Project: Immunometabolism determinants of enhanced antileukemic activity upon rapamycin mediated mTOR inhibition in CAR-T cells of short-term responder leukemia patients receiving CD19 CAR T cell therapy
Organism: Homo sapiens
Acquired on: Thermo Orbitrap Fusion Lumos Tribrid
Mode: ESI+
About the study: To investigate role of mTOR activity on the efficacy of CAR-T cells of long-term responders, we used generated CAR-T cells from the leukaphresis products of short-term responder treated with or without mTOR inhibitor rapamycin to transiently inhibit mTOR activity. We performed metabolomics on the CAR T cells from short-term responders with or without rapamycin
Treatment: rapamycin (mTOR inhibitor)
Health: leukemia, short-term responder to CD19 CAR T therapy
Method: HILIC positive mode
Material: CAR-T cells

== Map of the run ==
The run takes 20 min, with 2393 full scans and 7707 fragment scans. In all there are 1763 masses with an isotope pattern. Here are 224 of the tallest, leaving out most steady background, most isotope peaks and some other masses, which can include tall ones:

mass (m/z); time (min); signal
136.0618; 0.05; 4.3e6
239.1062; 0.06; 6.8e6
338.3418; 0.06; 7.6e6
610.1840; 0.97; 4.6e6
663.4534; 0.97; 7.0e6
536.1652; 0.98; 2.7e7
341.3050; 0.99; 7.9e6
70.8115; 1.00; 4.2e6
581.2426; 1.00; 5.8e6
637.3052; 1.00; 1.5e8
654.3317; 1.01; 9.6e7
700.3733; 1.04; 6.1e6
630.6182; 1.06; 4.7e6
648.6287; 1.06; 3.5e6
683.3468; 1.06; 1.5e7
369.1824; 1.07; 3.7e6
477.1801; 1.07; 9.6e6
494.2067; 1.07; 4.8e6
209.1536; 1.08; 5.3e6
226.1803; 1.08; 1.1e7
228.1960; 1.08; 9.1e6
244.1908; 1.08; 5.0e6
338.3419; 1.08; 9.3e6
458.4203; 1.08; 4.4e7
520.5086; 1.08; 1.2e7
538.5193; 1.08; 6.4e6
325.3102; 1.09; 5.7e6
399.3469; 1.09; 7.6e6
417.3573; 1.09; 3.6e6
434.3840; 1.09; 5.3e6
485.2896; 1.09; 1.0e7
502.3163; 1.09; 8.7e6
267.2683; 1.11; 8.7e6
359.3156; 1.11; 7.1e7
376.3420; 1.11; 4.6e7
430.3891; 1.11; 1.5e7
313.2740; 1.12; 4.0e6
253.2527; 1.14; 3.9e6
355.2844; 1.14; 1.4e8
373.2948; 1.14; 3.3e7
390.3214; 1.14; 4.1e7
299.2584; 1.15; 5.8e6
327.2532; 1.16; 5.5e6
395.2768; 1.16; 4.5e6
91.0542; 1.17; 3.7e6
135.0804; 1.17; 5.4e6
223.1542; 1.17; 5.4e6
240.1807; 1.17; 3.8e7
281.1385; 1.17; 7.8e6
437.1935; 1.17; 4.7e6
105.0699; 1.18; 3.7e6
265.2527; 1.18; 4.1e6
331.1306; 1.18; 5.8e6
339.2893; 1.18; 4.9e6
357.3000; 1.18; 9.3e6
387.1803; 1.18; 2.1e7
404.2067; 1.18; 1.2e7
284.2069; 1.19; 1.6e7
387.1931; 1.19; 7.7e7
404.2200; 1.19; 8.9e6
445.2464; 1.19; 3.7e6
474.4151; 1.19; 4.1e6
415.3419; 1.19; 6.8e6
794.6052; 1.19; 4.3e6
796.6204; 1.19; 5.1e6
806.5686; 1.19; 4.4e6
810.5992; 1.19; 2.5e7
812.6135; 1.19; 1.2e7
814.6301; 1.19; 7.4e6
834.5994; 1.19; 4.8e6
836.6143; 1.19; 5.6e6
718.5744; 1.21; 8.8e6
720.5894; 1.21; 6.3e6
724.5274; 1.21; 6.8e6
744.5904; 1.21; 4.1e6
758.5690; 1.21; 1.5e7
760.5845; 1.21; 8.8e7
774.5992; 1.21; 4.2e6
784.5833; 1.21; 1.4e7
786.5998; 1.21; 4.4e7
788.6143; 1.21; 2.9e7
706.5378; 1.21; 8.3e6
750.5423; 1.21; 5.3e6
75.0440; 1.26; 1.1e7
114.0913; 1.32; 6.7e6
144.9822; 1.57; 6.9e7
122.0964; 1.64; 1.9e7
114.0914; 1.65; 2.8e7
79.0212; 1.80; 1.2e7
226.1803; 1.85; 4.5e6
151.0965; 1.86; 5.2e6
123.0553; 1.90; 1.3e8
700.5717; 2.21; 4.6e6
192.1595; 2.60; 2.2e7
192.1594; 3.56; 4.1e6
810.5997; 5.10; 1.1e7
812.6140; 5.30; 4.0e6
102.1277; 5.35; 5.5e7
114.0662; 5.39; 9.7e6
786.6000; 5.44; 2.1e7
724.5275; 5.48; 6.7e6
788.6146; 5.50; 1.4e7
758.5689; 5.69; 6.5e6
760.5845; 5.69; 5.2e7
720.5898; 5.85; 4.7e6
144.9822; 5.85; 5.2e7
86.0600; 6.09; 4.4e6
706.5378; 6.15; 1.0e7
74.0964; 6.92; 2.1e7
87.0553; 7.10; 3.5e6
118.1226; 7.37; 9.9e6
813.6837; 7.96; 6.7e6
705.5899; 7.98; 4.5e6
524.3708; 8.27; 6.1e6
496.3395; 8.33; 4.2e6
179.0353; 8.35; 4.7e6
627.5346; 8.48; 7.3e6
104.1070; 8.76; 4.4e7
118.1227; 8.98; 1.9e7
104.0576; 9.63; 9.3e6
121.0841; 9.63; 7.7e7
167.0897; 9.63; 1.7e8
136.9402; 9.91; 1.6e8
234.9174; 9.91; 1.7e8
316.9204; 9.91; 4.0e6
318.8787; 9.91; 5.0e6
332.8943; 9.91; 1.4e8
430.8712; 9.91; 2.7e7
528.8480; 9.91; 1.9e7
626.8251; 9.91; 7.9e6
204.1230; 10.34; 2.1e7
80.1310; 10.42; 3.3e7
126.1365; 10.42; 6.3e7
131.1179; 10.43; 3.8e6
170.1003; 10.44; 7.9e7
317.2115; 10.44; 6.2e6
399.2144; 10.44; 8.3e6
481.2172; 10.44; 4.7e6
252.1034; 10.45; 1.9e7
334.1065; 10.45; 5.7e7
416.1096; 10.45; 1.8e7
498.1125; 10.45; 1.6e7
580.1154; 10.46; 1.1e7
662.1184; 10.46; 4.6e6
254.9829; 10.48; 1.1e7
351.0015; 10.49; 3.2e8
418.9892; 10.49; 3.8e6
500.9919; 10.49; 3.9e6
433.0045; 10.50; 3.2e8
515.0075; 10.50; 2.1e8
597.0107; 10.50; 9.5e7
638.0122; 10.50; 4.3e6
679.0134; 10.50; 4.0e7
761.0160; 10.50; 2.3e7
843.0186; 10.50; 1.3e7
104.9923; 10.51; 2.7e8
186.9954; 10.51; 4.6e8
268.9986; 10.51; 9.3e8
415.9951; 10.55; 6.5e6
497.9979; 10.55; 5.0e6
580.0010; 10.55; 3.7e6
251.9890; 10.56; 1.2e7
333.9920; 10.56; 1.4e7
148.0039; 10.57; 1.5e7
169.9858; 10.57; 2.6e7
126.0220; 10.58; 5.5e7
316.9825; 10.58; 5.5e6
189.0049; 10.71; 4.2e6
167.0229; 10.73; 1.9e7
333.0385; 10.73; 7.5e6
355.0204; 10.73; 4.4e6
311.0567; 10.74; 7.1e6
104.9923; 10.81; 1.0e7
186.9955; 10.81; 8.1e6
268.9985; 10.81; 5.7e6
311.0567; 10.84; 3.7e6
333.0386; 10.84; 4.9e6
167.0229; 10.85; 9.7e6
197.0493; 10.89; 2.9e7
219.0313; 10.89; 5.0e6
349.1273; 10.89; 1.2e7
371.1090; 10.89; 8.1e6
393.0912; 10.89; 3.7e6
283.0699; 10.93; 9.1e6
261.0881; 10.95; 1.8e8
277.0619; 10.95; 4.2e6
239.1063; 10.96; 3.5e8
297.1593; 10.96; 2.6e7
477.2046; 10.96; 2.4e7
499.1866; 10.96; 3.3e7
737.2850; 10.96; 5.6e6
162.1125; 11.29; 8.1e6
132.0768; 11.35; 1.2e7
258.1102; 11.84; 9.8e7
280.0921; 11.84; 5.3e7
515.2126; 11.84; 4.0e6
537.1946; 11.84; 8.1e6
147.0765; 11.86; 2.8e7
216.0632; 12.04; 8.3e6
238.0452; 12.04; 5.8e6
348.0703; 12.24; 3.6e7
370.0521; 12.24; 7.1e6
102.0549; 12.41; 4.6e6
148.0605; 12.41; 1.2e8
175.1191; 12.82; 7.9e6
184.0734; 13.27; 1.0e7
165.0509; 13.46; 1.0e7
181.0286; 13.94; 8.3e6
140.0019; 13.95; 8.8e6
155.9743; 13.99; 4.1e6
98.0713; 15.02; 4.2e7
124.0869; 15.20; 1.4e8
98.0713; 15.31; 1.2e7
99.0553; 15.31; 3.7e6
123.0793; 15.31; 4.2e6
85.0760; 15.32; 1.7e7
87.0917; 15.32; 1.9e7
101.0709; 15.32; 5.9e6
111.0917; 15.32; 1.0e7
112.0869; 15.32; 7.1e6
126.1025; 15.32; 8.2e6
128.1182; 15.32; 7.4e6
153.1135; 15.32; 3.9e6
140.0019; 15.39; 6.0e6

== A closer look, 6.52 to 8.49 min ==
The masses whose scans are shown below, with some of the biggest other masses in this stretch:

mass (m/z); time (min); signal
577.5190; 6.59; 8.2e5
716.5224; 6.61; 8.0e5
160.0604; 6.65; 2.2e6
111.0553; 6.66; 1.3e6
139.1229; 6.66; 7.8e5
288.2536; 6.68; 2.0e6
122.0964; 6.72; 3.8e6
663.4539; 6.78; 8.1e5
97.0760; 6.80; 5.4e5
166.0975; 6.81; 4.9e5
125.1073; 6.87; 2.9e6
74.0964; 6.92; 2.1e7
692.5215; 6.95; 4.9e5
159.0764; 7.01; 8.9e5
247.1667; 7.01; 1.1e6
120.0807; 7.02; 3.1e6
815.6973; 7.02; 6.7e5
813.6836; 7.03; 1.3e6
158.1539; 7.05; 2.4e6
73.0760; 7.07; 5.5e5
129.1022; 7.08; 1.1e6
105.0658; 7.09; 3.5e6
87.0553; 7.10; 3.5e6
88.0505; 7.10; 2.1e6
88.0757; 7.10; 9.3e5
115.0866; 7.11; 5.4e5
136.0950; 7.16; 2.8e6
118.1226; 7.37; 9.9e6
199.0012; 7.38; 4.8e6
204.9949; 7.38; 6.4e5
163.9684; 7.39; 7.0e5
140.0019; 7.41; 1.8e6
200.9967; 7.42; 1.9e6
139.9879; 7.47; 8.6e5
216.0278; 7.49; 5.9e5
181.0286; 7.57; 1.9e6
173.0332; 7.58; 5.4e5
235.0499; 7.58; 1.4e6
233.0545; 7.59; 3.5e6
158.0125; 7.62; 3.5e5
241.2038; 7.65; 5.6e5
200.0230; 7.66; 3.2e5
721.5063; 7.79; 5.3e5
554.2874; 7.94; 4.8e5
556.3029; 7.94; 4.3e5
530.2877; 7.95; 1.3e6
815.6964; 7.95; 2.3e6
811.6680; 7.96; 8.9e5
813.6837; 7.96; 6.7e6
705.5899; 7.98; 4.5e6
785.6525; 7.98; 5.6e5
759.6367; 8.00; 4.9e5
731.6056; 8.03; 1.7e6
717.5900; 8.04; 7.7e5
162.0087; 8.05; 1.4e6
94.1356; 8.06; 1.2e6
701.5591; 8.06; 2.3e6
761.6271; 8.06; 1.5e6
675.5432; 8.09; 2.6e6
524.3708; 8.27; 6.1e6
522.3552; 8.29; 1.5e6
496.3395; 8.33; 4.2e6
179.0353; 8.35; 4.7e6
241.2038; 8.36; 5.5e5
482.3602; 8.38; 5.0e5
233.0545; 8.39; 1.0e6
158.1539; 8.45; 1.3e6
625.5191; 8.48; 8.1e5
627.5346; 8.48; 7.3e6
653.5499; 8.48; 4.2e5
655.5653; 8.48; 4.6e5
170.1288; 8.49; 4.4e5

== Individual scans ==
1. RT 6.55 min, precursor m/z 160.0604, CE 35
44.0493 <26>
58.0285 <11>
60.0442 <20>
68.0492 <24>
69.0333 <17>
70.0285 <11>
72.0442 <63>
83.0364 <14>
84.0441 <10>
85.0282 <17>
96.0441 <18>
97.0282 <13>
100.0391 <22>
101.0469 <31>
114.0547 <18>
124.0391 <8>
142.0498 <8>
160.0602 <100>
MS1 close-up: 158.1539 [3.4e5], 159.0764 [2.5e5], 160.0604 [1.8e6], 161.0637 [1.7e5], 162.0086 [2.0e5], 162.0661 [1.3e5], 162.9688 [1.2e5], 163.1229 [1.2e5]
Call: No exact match. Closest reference: Kanosamine, NC(C(O)C=O)C(O)C(O)CO ([M+H-H2O]+ 162.0761), shifted by -2.0157 (-H2). (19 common, 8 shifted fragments) Ion formula C6H10NO4+. The scaffold is a hypothesis.
Peaks: m/z 160.0602 C6H10NO4+ (precursor); m/z 142.0498 C6H8NO3+ (loss of H2O); m/z 124.0391 C6H6NO2+ (loss of 2 H2O); m/z 114.0547 C5H8NO2+ (loss of CH2O2); m/z 100.0391 C4H6NO2+ (loss of C2H4O2); m/z 97.0282 C5H5O2+ (loss of CH5NO2); m/z 96.0441 C5H6NO+ (loss of CH2O2 + H2O); m/z 85.0282 C4H5O2+ (loss of C2H5NO2); m/z 84.0441 C4H6NO+ (loss of C2H4O3); m/z 72.0442 C3H6NO+ (loss of C3H4O3); m/z 70.0285 C3H4NO+ (loss of C3H6O3); m/z 69.0333 C4H5O+ (loss of C2H5NO3); m/z 68.0492 C4H6N+ (loss of C2H4O4); m/z 60.0442 C2H6NO+; m/z 58.0285 C2H4NO+; m/z 44.0493 C2H6N+

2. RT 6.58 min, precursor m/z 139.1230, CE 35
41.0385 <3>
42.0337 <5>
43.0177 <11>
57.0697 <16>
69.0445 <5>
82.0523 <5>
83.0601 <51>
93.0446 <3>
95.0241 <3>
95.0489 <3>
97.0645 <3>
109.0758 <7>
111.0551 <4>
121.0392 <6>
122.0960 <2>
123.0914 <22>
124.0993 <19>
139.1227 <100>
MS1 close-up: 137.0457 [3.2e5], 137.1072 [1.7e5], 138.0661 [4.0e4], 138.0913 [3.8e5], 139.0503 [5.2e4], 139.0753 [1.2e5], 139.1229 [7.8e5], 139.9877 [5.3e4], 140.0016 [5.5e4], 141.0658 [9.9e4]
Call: Ion formula C8H15N2+; adduct and structure open. Confidence 0.99.
Ranked candidates: 5-tert-butyl-2-methyl-1H-imidazole, Cc1ncc(C(C)(C)C)[nH]1 as [M+H]+: 0.05; C4mim, CCCCn1cc[n+](C)c1 as [M]+: 0.04; 2-tert-butyl-1,4-dihydropyrazine, CC(C)(C)C1=CNC=CN1 as [M+H]+: 0.03; something else: 0.88
Peaks: m/z 139.1227 C8H15N2+ (precursor); m/z 123.0914 C7H11N2+ (loss of CH4); m/z 122.0960 C8H12N+ (loss of NH3); m/z 109.0758 C6H9N2+ (loss of C2H6); m/z 83.0601 C4H7N2+ (loss of C4H8); m/z 69.0445 C3H5N2+ (loss of C5H10); m/z 57.0697 C4H9+ (loss of C4H6N2); m/z 42.0337 C2H4N+ (loss of C6H11N); m/z 41.0385 C3H5+ (loss of C5H10N2)

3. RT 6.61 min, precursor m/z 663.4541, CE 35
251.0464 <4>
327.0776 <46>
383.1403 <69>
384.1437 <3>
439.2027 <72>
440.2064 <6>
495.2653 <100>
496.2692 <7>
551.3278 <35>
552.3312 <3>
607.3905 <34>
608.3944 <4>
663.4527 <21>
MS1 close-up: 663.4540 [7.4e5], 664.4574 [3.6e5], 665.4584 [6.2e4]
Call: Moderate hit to Tris(2,4-di-tert-butylphenyl)phosphate, CC(C)(C)c1ccc(OP(=O)(Oc2ccc(C(C)(C)C)cc2C(C)(C)C)Oc2ccc(C(C)(C)C)cc2C(C)(C)C)c(C(C)(C)C)c1; C42H63O4P as [M+H]+. The formula is firmer than the structure. Belongs to Organic phosphoric acids and derivatives.
Peaks: m/z 663.4527 C42H64O4P+ (precursor); m/z 607.3905 C38H56O4P+ (loss of C4H8); m/z 551.3278 C34H48O4P+; m/z 495.2653 C30H40O4P+; m/z 439.2027 C26H32O4P+; m/z 383.1403 C22H24O4P+; m/z 327.0776 C18H16O4P+

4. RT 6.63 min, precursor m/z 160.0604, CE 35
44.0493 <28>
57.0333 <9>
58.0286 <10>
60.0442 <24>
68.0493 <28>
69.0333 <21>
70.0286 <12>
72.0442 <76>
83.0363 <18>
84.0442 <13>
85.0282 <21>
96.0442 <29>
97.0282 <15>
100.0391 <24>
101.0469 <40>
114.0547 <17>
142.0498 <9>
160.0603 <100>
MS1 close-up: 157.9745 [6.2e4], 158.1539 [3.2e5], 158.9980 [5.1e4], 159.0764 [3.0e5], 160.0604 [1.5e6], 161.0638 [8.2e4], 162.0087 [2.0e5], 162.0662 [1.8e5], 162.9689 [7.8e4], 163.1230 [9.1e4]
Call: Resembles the [M+H-H2O]+ spectrum of 2-amino-3,4,5,6-tetrahydroxyhexanal (NC(C=O)C(O)C(O)C(O)CO, m/z 162.0761); the precursor differs by -H2. (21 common, 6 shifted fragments) That gives C6H10NO4+. The scaffold is a hypothesis.
Peaks: m/z 160.0603 C6H10NO4+ (precursor); m/z 142.0498 C6H8NO3+ (loss of H2O); m/z 114.0547 C5H8NO2+ (loss of CH2O2); m/z 100.0391 C4H6NO2+ (loss of C2H4O2); m/z 97.0282 C5H5O2+ (loss of CH5NO2); m/z 96.0442 C5H6NO+ (loss of CH2O2 + H2O); m/z 85.0282 C4H5O2+ (loss of C2H5NO2); m/z 84.0442 C4H6NO+ (loss of C2H4O3); m/z 72.0442 C3H6NO+ (loss of C3H4O3); m/z 70.0286 C3H4NO+ (loss of C3H6O3); m/z 69.0333 C4H5O+ (loss of C2H5NO3); m/z 68.0493 C4H6N+ (loss of C2H4O4); m/z 60.0442 C2H6NO+; m/z 58.0286 C2H4NO+; m/z 57.0333 C3H5O+; m/z 44.0493 C2H6N+

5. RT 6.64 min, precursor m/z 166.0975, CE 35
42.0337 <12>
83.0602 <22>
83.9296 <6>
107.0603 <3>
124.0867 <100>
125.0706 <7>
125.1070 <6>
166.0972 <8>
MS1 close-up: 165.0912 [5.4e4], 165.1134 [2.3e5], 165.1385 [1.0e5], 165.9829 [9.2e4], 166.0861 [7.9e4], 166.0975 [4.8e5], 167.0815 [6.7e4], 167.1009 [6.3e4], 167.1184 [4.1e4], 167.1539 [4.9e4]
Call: C8H12N3O+; most likely C8H11N3O as [M+H]+. No structure assigned. Confidence 0.99. Class: Organonitrogen compounds.
Peaks: m/z 166.0972 C8H12N3O+ (precursor); m/z 125.0706 C6H9N2O+ (loss of C2H3N); m/z 124.0867 C6H10N3+ (loss of C2H2O); m/z 83.0602 C4H7N2+ (loss of C4H5NO); m/z 42.0337 C2H4N+

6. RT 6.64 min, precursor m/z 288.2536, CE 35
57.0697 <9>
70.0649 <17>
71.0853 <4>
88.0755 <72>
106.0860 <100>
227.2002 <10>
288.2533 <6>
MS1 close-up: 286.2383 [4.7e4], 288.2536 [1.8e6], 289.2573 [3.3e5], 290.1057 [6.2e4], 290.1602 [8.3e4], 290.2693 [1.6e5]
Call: Neutral formula C16H33NO3 ([M+H]+); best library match Lauryl diethanolamide, SMILES CCCCCCCCCCCC(=O)N(CCO)CCO. Branching and double-bond position are not determined by this spectrum. Compound class: Lipids and lipid-like molecules > Fatty Acyls.
Peaks: m/z 288.2533 C16H34NO3+ (precursor); m/z 227.2002 C14H27O2+ (loss of C2H7NO); m/z 106.0860 C4H12NO2+; m/z 88.0755 C4H10NO+; m/z 71.0853 C5H11+; m/z 70.0649 C4H8N+; m/z 57.0697 C4H9+

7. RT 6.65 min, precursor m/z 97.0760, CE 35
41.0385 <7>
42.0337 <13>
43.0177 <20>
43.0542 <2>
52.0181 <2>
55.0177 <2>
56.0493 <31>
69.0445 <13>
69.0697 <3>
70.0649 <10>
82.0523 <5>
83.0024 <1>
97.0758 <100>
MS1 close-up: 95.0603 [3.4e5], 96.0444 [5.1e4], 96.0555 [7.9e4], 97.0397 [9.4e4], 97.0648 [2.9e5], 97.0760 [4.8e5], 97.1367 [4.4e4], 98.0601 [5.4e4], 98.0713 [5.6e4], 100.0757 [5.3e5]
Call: Ion formula C5H9N2+; adduct and structure open. Confidence 1.00.
Peaks: m/z 97.0758 C5H9N2+ (precursor); m/z 70.0649 C4H8N+ (loss of HCN); m/z 69.0445 C3H5N2+ (loss of C2H4); m/z 56.0493 C3H6N+ (loss of C2H3N); m/z 52.0181 C3H2N+ (loss of C2H7N); m/z 43.0542 C3H7+ (loss of C2H2N2); m/z 42.0337 C2H4N+ (loss of C3H5N); m/z 41.0385 C3H5+ (loss of C2H4N2)

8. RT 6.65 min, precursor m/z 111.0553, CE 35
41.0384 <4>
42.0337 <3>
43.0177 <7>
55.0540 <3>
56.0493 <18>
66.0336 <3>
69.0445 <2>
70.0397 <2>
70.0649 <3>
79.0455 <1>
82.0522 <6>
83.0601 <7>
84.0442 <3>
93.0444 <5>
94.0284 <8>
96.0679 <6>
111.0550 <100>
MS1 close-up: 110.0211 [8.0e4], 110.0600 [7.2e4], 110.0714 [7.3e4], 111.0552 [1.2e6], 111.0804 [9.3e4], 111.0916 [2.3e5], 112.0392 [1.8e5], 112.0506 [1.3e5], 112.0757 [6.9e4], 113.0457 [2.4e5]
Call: Ion formula C5H7N2O+; adduct and structure open. May be an in-source fragment. Confidence 1.00.
Peaks: m/z 111.0550 C5H7N2O+ (precursor); m/z 94.0284 C5H4NO+ (loss of NH3); m/z 93.0444 C5H5N2+ (loss of H2O); m/z 84.0442 C4H6NO+ (loss of HCN); m/z 83.0601 C4H7N2+ (loss of CO); m/z 69.0445 C3H5N2+ (loss of C2H2O); m/z 66.0336 C4H4N+ (loss of CH3NO); m/z 56.0493 C3H6N+ (loss of C2HNO); m/z 55.0540 C4H7+ (loss of CN2O); m/z 43.0177 C2H3O+ (loss of C3H4N2); m/z 42.0337 C2H4N+ (loss of C3H3NO); m/z 41.0384 C3H5+ (loss of C2H2N2O)

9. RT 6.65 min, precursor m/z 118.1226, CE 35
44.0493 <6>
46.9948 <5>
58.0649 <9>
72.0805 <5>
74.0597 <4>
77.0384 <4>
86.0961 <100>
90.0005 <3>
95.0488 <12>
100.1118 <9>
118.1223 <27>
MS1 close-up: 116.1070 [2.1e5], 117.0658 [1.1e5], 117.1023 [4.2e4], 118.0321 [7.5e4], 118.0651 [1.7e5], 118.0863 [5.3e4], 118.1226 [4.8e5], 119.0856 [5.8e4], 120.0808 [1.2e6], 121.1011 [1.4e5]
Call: Ion formula C6H16NO+; adduct and structure open. Confidence 1.00.
Ranked candidates for C6H15NO [M+H]+: N,N-diethylethanamine oxide, CC[N+]([O-])(CC)CC: 0.10; something else: 0.90
Peaks: m/z 118.1223 C6H16NO+ (precursor); m/z 100.1118 C6H14N+ (loss of H2O); m/z 86.0961 C5H12N+ (loss of CH4O); m/z 72.0805 C4H10N+ (loss of C2H6O); m/z 58.0649 C3H8N+ (loss of C3H8O); m/z 44.0493 C2H6N+ (loss of C4H10O)

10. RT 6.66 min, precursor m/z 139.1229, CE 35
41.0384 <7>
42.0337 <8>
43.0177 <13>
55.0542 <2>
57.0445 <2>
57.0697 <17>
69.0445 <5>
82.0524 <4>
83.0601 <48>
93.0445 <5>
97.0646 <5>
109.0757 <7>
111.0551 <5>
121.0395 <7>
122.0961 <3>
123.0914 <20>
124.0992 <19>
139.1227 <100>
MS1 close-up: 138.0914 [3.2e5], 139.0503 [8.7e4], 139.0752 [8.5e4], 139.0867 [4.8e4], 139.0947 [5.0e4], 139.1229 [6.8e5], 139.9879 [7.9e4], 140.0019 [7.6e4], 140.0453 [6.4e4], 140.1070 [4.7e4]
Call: Ion formula C8H15N2+; adduct and structure open. Confidence 0.99.
Ranked candidates: 5-tert-butyl-2-methyl-1H-imidazole, Cc1ncc(C(C)(C)C)[nH]1 as [M+H]+: 0.05; C4mim, CCCCn1cc[n+](C)c1 as [M]+: 0.04; 2-tert-butyl-1,4-dihydropyrazine, CC(C)(C)C1=CNC=CN1 as [M+H]+: 0.03; something else: 0.88
Peaks: m/z 139.1227 C8H15N2+ (precursor); m/z 123.0914 C7H11N2+ (loss of CH4); m/z 122.0961 C8H12N+ (loss of NH3); m/z 109.0757 C6H9N2+ (loss of C2H6); m/z 83.0601 C4H7N2+ (loss of C4H8); m/z 69.0445 C3H5N2+ (loss of C5H10); m/z 57.0697 C4H9+ (loss of C4H6N2); m/z 57.0445 C2H5N2+ (loss of C6H10); m/z 55.0542 C4H7+ (loss of C4H8N2); m/z 42.0337 C2H4N+ (loss of C6H11N); m/z 41.0384 C3H5+ (loss of C5H10N2)

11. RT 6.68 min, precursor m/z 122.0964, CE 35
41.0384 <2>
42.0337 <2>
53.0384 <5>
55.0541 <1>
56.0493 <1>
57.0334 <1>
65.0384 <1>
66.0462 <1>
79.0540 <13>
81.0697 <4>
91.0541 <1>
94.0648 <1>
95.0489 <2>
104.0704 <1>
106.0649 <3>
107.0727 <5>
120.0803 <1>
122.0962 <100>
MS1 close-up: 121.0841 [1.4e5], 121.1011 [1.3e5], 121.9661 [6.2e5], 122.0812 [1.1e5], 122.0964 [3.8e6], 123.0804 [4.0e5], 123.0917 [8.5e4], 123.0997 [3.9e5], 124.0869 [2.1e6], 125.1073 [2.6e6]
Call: Ion formula C8H12N+; adduct and structure open. Confidence 1.00. Class: Pyridines and derivatives.
Peaks: m/z 122.0962 C8H12N+ (precursor); m/z 107.0727 C7H9N+•; m/z 106.0649 C7H8N+ (loss of CH4); m/z 94.0648 C6H8N+ (loss of C2H4); m/z 91.0541 C7H7+ (loss of CH5N); m/z 81.0697 C6H9+ (loss of C2H3N); m/z 79.0540 C6H7+ (loss of C2H5N); m/z 65.0384 C5H5+ (loss of C3H7N); m/z 56.0493 C3H6N+ (loss of C5H6); m/z 55.0541 C4H7+ (loss of C4H5N); m/z 53.0384 C4H5+ (loss of C4H7N); m/z 42.0337 C2H4N+ (loss of C6H8); m/z 41.0384 C3H5+ (loss of C5H7N)

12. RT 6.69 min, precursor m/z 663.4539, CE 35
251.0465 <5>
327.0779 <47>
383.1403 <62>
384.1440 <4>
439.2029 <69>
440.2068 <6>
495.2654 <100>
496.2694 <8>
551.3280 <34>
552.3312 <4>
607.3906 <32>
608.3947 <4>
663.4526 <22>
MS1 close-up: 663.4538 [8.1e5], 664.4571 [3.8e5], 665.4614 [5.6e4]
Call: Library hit: Tris(2,4-di-tert-butylphenyl)phosphate; C42H63O4P; [M+H]+; CC(C)(C)c1ccc(OP(=O)(Oc2ccc(C(C)(C)C)cc2C(C)(C)C)Oc2ccc(C(C)(C)C)cc2C(C)(C)C)c(C(C)(C)C)c1. Compound class: Organic acids and derivatives / Organic phosphoric acids and derivatives.
Peaks: m/z 663.4526 C42H64O4P+ (precursor); m/z 607.3906 C38H56O4P+ (loss of C4H8); m/z 551.3280 C34H48O4P+; m/z 495.2654 C30H40O4P+; m/z 439.2029 C26H32O4P+; m/z 383.1403 C22H24O4P+; m/z 327.0779 C18H16O4P+

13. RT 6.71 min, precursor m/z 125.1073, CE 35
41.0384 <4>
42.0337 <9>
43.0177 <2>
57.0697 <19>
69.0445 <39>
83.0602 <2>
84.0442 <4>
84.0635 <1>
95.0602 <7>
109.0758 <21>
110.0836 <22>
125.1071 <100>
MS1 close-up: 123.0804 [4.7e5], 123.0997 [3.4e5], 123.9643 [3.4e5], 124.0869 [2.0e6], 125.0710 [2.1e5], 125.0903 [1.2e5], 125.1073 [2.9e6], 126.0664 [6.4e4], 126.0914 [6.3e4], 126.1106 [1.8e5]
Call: Ion formula C7H13N2+; adduct and structure open. Confidence 1.00. Class: Azoles.
Peaks: m/z 125.1071 C7H13N2+ (precursor); m/z 109.0758 C6H9N2+ (loss of CH4); m/z 95.0602 C5H7N2+ (loss of C2H6); m/z 83.0602 C4H7N2+ (loss of C3H6); m/z 69.0445 C3H5N2+ (loss of C4H8); m/z 57.0697 C4H9+ (loss of C3H4N2); m/z 42.0337 C2H4N+ (loss of C5H9N); m/z 41.0384 C3H5+ (loss of C4H8N2)

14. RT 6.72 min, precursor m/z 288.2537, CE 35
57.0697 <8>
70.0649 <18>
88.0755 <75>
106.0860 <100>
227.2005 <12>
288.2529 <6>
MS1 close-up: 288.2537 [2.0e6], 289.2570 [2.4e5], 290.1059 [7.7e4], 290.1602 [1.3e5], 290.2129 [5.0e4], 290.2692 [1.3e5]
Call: Lauryl diethanolamide, C16H33NO3, [M+H]+, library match (level 2). SMILES CCCCCCCCCCCC(=O)N(CCO)CCO Branching and double-bond position are not determined by this spectrum. Compound class: Lipids and lipid-like molecules > Fatty Acyls.
Peaks: m/z 288.2529 C16H34NO3+ (precursor); m/z 227.2005 C14H27O2+ (loss of C2H7NO); m/z 106.0860 C4H12NO2+; m/z 88.0755 C4H10NO+; m/z 70.0649 C4H8N+; m/z 57.0697 C4H9+

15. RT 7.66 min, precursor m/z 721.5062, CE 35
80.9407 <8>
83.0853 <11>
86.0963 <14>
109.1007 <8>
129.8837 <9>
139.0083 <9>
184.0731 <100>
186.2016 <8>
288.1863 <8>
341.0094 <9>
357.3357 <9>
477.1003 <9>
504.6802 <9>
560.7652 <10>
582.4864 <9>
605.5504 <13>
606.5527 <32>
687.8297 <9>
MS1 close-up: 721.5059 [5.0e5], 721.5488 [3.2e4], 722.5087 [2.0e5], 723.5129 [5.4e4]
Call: By mass alone: 109.1007 C8H13+, 86.0963 C5H12N+, 83.0853 C6H11+. Formula: undetermined. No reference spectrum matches.

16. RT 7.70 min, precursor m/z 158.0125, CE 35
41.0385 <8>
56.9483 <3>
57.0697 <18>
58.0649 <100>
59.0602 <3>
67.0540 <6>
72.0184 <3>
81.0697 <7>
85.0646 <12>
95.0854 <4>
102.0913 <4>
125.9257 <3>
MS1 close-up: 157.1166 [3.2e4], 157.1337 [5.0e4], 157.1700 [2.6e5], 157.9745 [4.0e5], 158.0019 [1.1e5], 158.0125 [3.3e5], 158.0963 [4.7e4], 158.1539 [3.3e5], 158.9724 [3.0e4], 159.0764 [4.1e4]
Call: By mass alone: 41.0385 C3H5+. Formula: undetermined. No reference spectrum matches. The spectrum may be mixed.

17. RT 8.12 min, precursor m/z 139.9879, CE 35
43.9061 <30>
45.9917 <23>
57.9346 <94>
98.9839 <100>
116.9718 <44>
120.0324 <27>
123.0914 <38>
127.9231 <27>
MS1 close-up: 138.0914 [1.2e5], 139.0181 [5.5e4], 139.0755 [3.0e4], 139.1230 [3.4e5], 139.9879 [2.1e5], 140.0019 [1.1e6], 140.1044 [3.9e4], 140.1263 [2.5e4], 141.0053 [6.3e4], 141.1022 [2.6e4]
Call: Likely inorganic or metal-containing ion. Confidence 0.65. The spectrum may be mixed.

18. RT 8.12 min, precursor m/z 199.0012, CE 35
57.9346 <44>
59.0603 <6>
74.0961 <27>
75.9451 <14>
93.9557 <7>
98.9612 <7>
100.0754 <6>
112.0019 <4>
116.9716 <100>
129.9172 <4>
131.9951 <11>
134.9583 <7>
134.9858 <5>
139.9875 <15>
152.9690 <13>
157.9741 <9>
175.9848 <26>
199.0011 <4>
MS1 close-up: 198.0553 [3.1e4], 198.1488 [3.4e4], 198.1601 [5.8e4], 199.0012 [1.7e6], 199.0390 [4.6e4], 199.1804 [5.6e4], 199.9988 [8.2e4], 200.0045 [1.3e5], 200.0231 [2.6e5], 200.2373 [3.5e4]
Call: Likely inorganic or metal-containing ion. Confidence 0.80.

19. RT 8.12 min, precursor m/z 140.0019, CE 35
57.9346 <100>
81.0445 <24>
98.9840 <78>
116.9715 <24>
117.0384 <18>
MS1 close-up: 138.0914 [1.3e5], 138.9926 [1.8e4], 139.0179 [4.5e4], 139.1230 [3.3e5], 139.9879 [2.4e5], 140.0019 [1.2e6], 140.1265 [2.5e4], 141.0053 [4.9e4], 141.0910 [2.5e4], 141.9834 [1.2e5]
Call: Likely inorganic or metal-containing ion. Confidence 0.80.

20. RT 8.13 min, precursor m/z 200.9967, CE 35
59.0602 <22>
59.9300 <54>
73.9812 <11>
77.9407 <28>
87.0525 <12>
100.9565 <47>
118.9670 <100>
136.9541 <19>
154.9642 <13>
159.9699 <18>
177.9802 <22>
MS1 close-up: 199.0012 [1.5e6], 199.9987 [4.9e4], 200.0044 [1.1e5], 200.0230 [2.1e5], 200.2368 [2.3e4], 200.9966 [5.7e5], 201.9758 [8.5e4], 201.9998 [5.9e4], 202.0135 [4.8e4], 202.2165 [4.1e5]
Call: Likely inorganic or metal-containing ion. Confidence 0.80.

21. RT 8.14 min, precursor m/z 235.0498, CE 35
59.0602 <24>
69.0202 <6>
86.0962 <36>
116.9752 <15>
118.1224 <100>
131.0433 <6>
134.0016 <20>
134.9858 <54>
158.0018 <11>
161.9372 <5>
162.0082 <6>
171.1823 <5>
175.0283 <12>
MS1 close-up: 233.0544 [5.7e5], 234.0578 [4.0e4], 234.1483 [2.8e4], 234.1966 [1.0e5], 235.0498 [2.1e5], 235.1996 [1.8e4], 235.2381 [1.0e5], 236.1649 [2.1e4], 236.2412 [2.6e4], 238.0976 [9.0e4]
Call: Mass differences fit C2H4O2 to 175.0283. By mass alone: 59.0602 C2H7N2+. Formula: undetermined. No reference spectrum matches.

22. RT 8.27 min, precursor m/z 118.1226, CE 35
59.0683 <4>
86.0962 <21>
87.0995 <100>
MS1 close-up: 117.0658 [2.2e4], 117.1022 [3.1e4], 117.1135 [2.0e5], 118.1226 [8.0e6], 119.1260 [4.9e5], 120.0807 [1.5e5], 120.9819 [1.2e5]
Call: Tentative composition C6H16NO+. Some main peaks are unassigned, so the spectrum may be mixed.

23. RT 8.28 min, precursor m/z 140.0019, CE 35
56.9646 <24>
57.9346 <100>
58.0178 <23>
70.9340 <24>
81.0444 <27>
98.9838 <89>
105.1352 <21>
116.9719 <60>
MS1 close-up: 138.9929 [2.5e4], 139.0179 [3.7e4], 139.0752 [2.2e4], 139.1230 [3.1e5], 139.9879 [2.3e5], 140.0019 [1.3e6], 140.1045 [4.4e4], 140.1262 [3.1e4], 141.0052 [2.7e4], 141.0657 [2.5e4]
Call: Likely inorganic or metal-containing ion. Confidence 0.80.

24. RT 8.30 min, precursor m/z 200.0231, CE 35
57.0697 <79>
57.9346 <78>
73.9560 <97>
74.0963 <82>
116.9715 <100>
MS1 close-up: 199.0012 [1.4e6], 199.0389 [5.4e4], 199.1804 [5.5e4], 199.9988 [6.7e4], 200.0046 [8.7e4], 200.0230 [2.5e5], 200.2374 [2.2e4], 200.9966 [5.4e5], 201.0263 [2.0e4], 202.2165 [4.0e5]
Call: Likely inorganic or metal-containing ion. Confidence 0.80.

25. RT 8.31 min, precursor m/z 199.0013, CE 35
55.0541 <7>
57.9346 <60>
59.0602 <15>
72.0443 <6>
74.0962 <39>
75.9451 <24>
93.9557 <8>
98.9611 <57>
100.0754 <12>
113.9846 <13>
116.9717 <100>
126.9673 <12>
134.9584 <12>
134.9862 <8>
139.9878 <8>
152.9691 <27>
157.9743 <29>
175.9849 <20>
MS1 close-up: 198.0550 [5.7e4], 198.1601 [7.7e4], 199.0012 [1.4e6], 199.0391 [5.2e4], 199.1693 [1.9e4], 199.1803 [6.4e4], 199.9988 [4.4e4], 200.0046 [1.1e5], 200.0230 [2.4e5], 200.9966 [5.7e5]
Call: Likely inorganic or metal-containing ion. Confidence 0.80.

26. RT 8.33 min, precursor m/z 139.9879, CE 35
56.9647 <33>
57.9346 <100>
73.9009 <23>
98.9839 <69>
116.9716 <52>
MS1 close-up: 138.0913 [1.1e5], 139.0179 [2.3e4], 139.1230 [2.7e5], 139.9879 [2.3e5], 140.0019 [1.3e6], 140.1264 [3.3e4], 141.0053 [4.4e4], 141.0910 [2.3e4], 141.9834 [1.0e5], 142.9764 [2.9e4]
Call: Likely inorganic or metal-containing ion. Confidence 0.65. The spectrum may be mixed.

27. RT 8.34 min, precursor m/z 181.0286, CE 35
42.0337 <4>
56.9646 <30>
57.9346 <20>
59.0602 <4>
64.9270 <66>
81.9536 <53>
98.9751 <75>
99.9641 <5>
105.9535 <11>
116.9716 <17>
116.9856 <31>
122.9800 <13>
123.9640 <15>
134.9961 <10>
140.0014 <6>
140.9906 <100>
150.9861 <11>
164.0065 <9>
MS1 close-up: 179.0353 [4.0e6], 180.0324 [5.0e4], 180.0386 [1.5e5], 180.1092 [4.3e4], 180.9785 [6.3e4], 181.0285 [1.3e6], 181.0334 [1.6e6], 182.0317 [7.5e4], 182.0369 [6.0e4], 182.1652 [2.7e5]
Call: Likely inorganic or metal-containing ion. Confidence 0.80. The spectrum may be mixed.

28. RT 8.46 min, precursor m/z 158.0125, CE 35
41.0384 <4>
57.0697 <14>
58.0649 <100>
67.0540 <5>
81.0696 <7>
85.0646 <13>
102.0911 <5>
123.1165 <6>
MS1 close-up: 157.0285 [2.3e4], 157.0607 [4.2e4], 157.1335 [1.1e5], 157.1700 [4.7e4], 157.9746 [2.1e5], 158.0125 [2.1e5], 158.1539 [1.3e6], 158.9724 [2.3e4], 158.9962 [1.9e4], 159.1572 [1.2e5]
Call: Formula: undetermined. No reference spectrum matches. The spectrum may be mixed.

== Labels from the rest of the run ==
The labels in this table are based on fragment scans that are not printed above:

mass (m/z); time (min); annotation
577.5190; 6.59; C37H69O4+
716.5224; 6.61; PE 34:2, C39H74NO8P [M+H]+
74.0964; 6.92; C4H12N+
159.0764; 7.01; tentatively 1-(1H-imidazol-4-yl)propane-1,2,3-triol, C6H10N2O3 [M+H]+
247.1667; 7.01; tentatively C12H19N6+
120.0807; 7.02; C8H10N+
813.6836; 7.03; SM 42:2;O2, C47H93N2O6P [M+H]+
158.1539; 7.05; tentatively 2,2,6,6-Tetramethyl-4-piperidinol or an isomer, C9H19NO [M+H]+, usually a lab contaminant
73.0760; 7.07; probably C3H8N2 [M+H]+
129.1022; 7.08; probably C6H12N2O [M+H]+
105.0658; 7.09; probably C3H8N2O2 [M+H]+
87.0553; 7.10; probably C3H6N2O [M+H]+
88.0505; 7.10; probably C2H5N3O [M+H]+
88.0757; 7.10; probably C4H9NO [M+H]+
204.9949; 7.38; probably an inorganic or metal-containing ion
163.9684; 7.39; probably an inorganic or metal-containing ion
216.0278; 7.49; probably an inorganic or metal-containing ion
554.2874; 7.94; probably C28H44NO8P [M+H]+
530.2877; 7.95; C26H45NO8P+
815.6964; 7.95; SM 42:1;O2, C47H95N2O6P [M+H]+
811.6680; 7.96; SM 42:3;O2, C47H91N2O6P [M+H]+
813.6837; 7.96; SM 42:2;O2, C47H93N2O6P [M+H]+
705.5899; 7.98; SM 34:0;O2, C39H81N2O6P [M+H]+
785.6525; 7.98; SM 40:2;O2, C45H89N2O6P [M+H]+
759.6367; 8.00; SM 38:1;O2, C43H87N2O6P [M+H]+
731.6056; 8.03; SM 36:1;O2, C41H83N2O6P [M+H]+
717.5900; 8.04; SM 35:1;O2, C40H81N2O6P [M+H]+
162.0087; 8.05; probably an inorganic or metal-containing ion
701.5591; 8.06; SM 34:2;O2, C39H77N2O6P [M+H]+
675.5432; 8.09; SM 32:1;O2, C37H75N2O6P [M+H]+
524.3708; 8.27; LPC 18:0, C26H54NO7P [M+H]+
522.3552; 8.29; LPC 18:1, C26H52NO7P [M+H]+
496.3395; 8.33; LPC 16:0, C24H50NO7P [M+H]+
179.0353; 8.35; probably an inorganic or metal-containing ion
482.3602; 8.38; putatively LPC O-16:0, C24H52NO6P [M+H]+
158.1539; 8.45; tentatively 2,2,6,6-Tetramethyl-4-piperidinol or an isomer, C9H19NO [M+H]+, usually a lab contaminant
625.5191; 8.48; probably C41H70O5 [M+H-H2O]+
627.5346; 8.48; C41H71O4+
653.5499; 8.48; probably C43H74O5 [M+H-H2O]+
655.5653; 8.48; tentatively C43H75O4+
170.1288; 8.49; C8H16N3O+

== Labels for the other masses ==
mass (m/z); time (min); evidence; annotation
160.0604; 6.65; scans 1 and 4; C6H10NO4+
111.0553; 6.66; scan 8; C5H7N2O+
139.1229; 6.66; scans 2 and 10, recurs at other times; C8H15N2+ (perhaps background, or a peak's tail)
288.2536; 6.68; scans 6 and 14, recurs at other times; putatively Lauryl diethanolamide or an isomer, C16H33NO3 [M+H]+, usually a lab contaminant (perhaps background, or a peak's tail)
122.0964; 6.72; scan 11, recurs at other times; C8H12N+ (perhaps background, or a peak's tail)
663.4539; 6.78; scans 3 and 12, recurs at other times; putatively Tris(2,4-di-tert-butylphenyl)phosphate, C42H63O4P [M+H]+, usually a lab contaminant (perhaps background, or a peak's tail)
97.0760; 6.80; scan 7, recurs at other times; C5H9N2+ (perhaps background, or a peak's tail)
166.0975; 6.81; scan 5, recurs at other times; probably C8H11N3O [M+H]+ (perhaps background, or a peak's tail)
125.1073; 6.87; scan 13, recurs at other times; C7H13N2+ (perhaps background, or a peak's tail)
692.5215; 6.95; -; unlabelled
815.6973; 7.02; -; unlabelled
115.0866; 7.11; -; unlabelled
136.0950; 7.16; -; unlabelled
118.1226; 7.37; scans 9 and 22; C6H16NO+
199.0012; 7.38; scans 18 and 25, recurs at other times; probably an inorganic or metal-containing ion (perhaps background, or a peak's tail)
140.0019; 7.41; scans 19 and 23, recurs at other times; probably an inorganic or metal-containing ion (perhaps background, or a peak's tail)
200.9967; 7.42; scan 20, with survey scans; probably an isotope peak of 199.0012
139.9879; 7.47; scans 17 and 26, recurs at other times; probably an inorganic or metal-containing ion (perhaps background, or a peak's tail)
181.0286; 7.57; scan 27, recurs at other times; probably an inorganic or metal-containing ion (perhaps background, or a peak's tail)
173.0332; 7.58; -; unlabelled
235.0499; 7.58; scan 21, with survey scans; probably an isotope peak of 233.0545
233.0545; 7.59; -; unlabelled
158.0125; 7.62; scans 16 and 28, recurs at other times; unlabelled (perhaps background, or a peak's tail)
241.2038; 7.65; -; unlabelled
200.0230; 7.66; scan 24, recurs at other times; probably an inorganic or metal-containing ion (perhaps background, or a peak's tail)
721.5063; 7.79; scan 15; unlabelled
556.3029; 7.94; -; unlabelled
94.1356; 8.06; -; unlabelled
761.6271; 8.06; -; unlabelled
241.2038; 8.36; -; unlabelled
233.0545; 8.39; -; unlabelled